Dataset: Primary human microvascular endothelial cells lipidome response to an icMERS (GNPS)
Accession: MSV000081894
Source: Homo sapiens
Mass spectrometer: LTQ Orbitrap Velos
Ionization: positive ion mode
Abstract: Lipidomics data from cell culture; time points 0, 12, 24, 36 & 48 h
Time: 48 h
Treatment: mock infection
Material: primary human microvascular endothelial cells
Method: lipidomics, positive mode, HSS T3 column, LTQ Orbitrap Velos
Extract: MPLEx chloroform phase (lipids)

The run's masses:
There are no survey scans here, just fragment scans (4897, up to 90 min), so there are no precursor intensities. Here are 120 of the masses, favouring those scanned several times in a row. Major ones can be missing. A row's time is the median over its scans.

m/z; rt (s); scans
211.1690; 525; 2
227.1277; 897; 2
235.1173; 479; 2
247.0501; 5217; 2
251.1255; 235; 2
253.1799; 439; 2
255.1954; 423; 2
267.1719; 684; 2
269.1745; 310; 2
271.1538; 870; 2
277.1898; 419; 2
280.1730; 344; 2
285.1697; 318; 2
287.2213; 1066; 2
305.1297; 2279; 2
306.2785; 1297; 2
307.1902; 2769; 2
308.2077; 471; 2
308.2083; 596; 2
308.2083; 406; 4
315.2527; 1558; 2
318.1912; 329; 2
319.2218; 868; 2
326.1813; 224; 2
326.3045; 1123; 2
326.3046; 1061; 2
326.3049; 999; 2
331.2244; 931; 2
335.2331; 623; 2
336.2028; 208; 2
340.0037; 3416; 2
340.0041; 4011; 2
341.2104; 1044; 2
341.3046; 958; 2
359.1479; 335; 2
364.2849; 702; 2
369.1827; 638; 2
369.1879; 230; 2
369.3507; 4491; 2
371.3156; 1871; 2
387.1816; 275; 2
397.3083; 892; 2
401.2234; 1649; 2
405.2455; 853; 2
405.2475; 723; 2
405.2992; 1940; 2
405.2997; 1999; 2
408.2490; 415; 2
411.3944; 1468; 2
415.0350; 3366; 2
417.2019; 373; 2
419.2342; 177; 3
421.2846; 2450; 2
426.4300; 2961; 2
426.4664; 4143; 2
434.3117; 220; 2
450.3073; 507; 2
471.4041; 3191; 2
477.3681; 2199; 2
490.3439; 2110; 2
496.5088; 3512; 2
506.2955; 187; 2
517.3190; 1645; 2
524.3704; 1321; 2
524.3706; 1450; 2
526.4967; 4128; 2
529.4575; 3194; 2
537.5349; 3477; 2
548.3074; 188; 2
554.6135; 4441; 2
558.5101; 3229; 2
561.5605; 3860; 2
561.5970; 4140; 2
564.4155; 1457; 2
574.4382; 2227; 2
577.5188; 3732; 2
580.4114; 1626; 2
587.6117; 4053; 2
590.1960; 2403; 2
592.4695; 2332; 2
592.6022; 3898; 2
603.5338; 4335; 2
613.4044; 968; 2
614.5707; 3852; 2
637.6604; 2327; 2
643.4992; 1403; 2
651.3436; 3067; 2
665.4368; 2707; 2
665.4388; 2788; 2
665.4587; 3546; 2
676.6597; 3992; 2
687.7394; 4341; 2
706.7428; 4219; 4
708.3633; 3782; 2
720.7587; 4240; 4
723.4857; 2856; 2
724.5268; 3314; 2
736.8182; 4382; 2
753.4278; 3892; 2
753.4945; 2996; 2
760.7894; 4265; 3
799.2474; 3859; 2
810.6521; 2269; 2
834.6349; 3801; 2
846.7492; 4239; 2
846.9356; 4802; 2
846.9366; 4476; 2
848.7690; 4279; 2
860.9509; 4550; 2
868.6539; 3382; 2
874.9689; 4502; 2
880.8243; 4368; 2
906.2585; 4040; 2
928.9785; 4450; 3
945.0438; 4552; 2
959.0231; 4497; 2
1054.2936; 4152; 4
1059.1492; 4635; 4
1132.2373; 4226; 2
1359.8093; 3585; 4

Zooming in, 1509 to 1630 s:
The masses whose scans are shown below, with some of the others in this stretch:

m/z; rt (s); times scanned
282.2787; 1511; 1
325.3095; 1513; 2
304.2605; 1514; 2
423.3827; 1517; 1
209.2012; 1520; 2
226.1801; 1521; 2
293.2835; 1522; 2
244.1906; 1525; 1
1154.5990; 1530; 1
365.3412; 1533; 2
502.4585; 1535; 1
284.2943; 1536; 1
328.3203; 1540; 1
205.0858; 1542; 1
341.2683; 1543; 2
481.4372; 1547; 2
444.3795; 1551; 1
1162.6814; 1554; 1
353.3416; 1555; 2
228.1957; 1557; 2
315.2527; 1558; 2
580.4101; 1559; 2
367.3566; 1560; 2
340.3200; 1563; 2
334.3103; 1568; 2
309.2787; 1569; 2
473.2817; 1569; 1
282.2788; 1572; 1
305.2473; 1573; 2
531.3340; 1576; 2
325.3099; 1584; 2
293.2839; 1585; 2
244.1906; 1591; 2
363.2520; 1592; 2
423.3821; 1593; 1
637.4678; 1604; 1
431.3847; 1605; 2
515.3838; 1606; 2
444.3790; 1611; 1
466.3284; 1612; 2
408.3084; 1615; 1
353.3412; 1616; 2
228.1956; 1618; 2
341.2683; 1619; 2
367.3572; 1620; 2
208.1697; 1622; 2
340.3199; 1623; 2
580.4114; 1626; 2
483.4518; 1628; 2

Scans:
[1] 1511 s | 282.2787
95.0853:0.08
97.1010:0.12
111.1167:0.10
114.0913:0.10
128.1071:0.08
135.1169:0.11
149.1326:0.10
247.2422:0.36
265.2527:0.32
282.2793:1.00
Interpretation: Precursor loses NH3 to 265.2527, H2O + NH3 to 247.2422. Peaks explained: 265.2527 C18H33O+, 247.2422 C18H31+, 97.1010 C7H13+. Tentatively the lipid FA 18:1 amide (C18H35NO, [M+H]+).

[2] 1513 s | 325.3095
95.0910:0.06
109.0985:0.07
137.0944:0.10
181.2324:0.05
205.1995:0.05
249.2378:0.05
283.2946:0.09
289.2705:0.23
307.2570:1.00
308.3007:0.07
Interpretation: Composition C21H41O2+; not identified further. A better scan would help confirm this. Some main peaks are unassigned, so the spectrum may be mixed.

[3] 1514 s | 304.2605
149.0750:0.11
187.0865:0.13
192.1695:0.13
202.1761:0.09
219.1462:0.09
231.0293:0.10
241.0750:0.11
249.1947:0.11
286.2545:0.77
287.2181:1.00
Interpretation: Appears at about the same time as scan 1, and the two masses fit one molecule, C18H35NO, as [M+H]+ there and [M+Na]+ here. That would make the ion C18H35NNaO+.

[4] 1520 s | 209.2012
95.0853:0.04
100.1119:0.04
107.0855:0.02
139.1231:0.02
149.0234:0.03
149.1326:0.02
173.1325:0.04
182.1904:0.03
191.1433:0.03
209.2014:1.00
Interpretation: Precursor loses HCN to 182.1904. Assigned ions: 100.1119 C6H14N+, 95.0853 C7H11+. Tentative composition C13H25N2+.

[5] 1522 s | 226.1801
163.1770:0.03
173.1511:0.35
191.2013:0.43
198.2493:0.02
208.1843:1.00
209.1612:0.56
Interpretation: Composition C13H24NO2+; not identified further. A better scan would help confirm this. Some main peaks are unassigned, so the spectrum may be mixed.

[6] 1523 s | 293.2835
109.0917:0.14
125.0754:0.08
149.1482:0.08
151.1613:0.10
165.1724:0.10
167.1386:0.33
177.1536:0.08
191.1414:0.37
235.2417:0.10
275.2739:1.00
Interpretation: Precursor loses H2O to 275.2739. Fragment formulas: 275.2739 C20H35+, 235.2417 C17H31+. Tentative composition C20H37O+.

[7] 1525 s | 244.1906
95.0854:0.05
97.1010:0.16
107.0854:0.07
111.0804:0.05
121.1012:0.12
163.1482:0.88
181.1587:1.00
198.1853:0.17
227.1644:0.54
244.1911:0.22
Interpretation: Composition C13H26NO3+; not identified further.

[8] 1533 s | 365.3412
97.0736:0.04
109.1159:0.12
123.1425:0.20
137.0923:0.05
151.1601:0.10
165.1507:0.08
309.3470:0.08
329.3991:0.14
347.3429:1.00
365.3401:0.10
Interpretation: Composition C24H45O2+; not identified further. A better scan would help confirm this. Some main peaks are unassigned, so the spectrum may be mixed.

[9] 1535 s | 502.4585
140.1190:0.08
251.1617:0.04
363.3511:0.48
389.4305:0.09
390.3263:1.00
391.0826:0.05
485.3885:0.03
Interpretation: Ranked ion formulas (unconfirmed): C33H60NO2+, score 0.10. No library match.

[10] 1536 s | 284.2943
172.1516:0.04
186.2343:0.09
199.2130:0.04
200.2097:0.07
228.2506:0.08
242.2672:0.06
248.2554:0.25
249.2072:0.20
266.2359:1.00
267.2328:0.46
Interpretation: Tentative composition C18H38NO+. Some main peaks are unassigned, so the spectrum may be mixed.

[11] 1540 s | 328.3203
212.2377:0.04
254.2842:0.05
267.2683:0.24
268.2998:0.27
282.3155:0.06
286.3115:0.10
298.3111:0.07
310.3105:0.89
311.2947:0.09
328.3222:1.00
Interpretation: Peaks explained: 311.2947 C20H39O2+, 310.3105 C20H40NO+, 298.3111 C19H40NO+, 286.3115 C18H40NO+, 268.2998 C18H38N+, 267.2683 C18H35O+. Likely formula C20H41NO2 ([M+H]+, ion C20H42NO2+).
Ranked candidates for C20H41NO2 [M+H]+:
  NAE 18:0, CCCCCCCCCCCCCCCCCC(=O)NCCO: 0.27
  other: 0.73

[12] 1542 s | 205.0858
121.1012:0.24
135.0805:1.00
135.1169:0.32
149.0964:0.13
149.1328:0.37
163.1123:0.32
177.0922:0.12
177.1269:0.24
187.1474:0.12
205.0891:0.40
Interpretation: Precursor loses CO to 177.0922. Composition C12H13O3+; not identified further. A better scan would help confirm this.

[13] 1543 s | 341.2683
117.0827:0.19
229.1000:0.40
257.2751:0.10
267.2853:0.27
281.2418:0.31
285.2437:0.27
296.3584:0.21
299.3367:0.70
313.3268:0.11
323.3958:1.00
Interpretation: Tentative composition C20H37O4+. A better scan would help confirm this. Some main peaks are unassigned, so the spectrum may be mixed.

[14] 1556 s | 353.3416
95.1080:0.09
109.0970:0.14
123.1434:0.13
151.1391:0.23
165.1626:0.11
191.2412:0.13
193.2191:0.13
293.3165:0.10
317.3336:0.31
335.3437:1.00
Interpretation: Composition C23H45O2+; not identified further. A better scan would help confirm this. Some main peaks are unassigned, so the spectrum may be mixed.

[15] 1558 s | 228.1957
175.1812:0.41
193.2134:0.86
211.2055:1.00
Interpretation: Composition C13H26NO2+; not identified further. A better scan would help confirm this. Some main peaks are unassigned, so the spectrum may be mixed.

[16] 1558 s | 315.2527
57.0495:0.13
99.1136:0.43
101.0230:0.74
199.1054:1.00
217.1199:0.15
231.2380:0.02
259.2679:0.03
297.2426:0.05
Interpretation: Tentative composition C18H35O4+. Some main peaks are unassigned, so the spectrum may be mixed.

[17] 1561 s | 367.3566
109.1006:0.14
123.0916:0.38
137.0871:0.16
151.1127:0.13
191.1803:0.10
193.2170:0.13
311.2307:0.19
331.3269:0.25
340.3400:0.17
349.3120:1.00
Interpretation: Assigned ions: 191.1803 C14H23+, 151.1127 C10H15O+, 109.1006 C8H13+. Tentative composition C24H47O2+. Some main peaks are unassigned, so the spectrum may be mixed.

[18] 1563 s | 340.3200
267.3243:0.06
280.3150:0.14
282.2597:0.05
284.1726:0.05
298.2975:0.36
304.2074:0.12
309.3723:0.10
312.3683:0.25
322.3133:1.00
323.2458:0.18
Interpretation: Tentative composition C21H42NO2+.

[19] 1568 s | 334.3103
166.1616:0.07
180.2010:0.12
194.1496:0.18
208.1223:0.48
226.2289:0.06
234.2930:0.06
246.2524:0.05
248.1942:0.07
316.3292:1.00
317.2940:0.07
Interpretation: Composition C22H40NO+; not identified further. A better scan would help confirm this. Some main peaks are unassigned, so the spectrum may be mixed.

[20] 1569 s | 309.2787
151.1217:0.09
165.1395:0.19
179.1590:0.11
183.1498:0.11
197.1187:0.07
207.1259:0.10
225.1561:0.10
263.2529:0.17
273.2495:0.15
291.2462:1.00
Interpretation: Tentative composition C20H37O2+. A better scan would help confirm this. Some main peaks are unassigned, so the spectrum may be mixed.

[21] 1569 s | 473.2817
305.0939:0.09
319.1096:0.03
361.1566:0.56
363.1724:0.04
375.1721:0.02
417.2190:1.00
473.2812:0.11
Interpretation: Fragments: 417.2190 C24H34O4P+, 361.1566 C20H26O4P+, 305.0939 C16H18O4P+. Likely formula C28H41O4P ([M+H]+, ion C28H42O4P+). Likely class: Organic phosphoric acids and derivatives.
Ranked candidates for C28H41O4P [M+H]+:
  CC(C)(C)c1cc2c(c(C(C)(C)C)c1)OP(=O)(O)Oc1c-2cc(C(C)(C)C)cc1C(C)(C)C: 0.49
  CCCc1cc2c(c(C(C)(C)C)c1)OP(=O)(O)Oc1c(cc(CCC)cc1C(C)(C)C)CC2: 0.03
  other: 0.48

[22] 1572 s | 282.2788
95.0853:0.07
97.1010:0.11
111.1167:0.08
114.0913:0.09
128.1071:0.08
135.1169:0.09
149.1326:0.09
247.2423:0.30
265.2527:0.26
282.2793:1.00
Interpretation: Precursor loses NH3 to 265.2527, H2O + NH3 to 247.2423. Fragments: 265.2527 C18H33O+, 247.2423 C18H31+, 149.1326 C11H17+, 135.1169 C10H15+, 114.0913 C6H12NO+, 97.1010 C7H13+. Tentatively the lipid FA 18:1 amide (C18H35NO, [M+H]+).

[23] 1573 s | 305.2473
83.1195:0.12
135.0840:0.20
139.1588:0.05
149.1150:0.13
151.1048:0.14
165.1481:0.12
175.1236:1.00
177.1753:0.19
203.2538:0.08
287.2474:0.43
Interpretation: Composition C20H33O2+; not identified further. A better scan would help confirm this. Some main peaks are unassigned, so the spectrum may be mixed.

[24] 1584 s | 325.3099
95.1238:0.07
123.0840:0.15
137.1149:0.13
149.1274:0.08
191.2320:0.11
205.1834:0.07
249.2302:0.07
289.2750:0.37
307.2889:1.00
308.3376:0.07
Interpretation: Composition C21H41O2+; not identified further. A better scan would help confirm this. Some main peaks are unassigned, so the spectrum may be mixed.

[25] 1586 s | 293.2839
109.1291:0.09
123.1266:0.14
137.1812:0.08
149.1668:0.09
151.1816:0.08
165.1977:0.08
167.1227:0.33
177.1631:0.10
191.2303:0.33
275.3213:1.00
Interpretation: Composition C20H37O+; not identified further. A better scan would help confirm this. Some main peaks are unassigned, so the spectrum may be mixed.

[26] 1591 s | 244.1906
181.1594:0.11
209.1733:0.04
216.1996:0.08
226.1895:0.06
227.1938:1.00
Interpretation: Tentative composition C13H26NO3+. A better scan would help confirm this. Some main peaks are unassigned, so the spectrum may be mixed.

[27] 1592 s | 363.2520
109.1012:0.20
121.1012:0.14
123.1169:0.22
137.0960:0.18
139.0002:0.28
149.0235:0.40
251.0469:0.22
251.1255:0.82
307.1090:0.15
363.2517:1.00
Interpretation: Tentative composition C22H35O4+. This spectrum alone may not be enough to confirm it.

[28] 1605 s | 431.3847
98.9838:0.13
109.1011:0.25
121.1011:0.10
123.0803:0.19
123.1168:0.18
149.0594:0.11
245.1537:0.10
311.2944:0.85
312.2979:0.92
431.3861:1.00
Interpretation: Low-mass fragments fit 123.1168 C9H15+, 121.1011 C9H13+, 109.1011 C8H13+. No confident formula. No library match.

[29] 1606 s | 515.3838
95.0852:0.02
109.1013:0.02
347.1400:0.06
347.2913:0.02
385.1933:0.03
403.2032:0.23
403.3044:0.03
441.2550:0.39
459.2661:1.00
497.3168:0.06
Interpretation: Tentative composition C31H51N2O4+. A better scan would help confirm this. Some main peaks are unassigned, so the spectrum may be mixed.

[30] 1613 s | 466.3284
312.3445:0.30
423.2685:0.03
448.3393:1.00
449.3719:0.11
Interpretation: Composition C23H49NO6P+; not identified further. A better scan would help confirm this. Some main peaks are unassigned, so the spectrum may be mixed.

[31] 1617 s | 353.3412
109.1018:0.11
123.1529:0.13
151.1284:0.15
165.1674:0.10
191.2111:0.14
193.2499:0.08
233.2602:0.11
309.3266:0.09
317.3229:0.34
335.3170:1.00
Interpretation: Composition C23H45O2+; not identified further. A better scan would help confirm this. Some main peaks are unassigned, so the spectrum may be mixed.

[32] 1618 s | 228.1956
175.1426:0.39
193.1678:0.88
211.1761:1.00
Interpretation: Tentative composition C13H26NO2+. Some main peaks are unassigned, so the spectrum may be mixed.

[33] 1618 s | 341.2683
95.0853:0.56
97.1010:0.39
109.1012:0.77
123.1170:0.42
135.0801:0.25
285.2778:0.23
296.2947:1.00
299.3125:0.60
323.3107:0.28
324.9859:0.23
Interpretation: Tentative composition C20H37O4+. Likely class: Fatty Acyls. Another ion of the same compound would help confirm this.

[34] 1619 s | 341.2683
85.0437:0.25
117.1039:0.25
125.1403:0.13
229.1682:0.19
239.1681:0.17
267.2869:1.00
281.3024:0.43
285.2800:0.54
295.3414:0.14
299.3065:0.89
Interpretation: Tentative composition C20H37O4+. Some main peaks are unassigned, so the spectrum may be mixed.

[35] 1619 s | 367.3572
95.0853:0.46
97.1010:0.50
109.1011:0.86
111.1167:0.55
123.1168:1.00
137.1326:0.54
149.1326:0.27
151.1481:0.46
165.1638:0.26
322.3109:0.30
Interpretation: Assigned product ions: 123.1168 C9H15+, 111.1167 C8H15+, 109.1011 C8H13+. Likely formula C24H46O2 ([M+H]+, ion C24H47O2+).

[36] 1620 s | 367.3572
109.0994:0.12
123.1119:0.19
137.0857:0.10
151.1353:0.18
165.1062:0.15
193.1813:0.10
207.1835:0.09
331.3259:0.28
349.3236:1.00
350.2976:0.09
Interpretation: Tentative composition C24H47O2+. Some main peaks are unassigned, so the spectrum may be mixed.

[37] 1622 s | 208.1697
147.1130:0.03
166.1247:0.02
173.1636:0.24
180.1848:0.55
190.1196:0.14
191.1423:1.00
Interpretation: Precursor loses NH3 to 191.1423. Tentative composition C13H22NO+.

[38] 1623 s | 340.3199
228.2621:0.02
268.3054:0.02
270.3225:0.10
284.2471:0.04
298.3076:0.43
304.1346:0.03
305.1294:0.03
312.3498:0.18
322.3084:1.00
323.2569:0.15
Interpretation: Precursor loses H2O to 322.3084. Tentative composition C21H42NO2+.

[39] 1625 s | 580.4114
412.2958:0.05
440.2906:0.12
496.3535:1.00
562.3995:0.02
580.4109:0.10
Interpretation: Peaks explained: 496.3535 C30H46N3O3+, 440.2906 C26H38N3O3+, 412.2958 C25H38N3O2+. Tentative composition C35H54N3O4+.

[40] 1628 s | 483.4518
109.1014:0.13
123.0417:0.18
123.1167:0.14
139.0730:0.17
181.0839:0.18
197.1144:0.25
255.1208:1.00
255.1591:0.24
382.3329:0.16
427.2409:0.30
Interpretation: Low-mass fragments fit 123.1167 C9H15+, 109.1014 C8H13+. No confident formula. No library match.

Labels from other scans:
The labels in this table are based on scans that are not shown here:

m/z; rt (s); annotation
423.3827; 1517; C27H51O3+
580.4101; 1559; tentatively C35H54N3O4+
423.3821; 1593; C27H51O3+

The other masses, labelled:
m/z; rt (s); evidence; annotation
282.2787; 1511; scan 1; tentatively FA 18:1 amide, C18H35NO [M+H]+, usually a lab contaminant
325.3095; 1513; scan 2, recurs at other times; probably C21H41O2+ (the spectrum may be mixed) (perhaps background, or a peak's tail)
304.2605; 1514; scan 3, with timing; probably [M+Na]+ of the molecule that gives 282.2787 (tentatively FA 18:1 amide), usually a lab contaminant
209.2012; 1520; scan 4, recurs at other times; tentatively C13H25N2+ (perhaps background, or a peak's tail)
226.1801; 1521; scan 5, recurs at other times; probably C13H24NO2+ (the spectrum may be mixed) (perhaps background, or a peak's tail)
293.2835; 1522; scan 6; tentatively C20H37O+
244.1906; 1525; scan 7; C13H26NO3+
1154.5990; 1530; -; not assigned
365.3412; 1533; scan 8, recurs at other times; probably C24H45O2+ (the spectrum may be mixed) (perhaps background, or a peak's tail)
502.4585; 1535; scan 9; not assigned
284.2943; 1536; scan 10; tentatively C18H38NO+ (the spectrum may be mixed)
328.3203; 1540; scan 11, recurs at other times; probably C20H41NO2 [M+H]+ (perhaps background, or a peak's tail)
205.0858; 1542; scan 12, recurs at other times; probably C12H13O3+ (perhaps background, or a peak's tail)
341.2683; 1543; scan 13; tentatively C20H37O4+ (the spectrum may be mixed)
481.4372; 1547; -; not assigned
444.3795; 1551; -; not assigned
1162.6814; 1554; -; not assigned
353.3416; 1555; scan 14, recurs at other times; probably C23H45O2+ (the spectrum may be mixed) (perhaps background, or a peak's tail)
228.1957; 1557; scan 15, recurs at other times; probably C13H26NO2+ (the spectrum may be mixed) (perhaps background, or a peak's tail)
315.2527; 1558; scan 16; tentatively C18H35O4+ (the spectrum may be mixed)
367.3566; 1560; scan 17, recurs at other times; tentatively C24H47O2+ (the spectrum may be mixed) (perhaps background, or a peak's tail)
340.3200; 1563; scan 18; tentatively C21H42NO2+
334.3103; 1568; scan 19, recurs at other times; probably C22H40NO+ (the spectrum may be mixed) (perhaps background, or a peak's tail)
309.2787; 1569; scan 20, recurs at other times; tentatively C20H37O2+ (the spectrum may be mixed) (perhaps background, or a peak's tail)
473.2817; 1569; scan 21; probably C28H41O4P [M+H]+
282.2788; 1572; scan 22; tentatively FA 18:1 amide, C18H35NO [M+H]+, usually a lab contaminant
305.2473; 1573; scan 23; probably C20H33O2+ (the spectrum may be mixed)
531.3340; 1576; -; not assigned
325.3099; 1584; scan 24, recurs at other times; probably C21H41O2+ (the spectrum may be mixed) (perhaps background, or a peak's tail)
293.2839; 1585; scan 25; probably C20H37O+ (the spectrum may be mixed)
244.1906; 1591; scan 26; tentatively C13H26NO3+ (the spectrum may be mixed)
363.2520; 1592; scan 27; tentatively C22H35O4+
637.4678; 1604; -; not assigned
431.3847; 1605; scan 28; not assigned
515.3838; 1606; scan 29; tentatively C31H51N2O4+ (the spectrum may be mixed)
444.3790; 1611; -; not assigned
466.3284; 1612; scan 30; probably C23H49NO6P+ (the spectrum may be mixed)
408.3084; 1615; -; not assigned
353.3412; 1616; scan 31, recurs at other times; probably C23H45O2+ (the spectrum may be mixed) (perhaps background, or a peak's tail)
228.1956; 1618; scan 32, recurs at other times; tentatively C13H26NO2+ (the spectrum may be mixed) (perhaps background, or a peak's tail)
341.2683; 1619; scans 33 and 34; tentatively C20H37O4+
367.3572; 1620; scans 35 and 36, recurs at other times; probably C24H46O2 [M+H]+ (perhaps background, or a peak's tail)
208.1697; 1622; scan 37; tentatively C13H22NO+
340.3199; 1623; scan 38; tentatively C21H42NO2+
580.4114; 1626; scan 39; tentatively C35H54N3O4+
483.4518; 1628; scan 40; not assigned

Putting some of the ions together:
- At 1511 s, 2 masses probably come from one molecule, tentatively FA 18:1 amide (C18H35NO), usually a lab contaminant: 282.2787 [M+H]+ and 304.2605 [M+Na]+.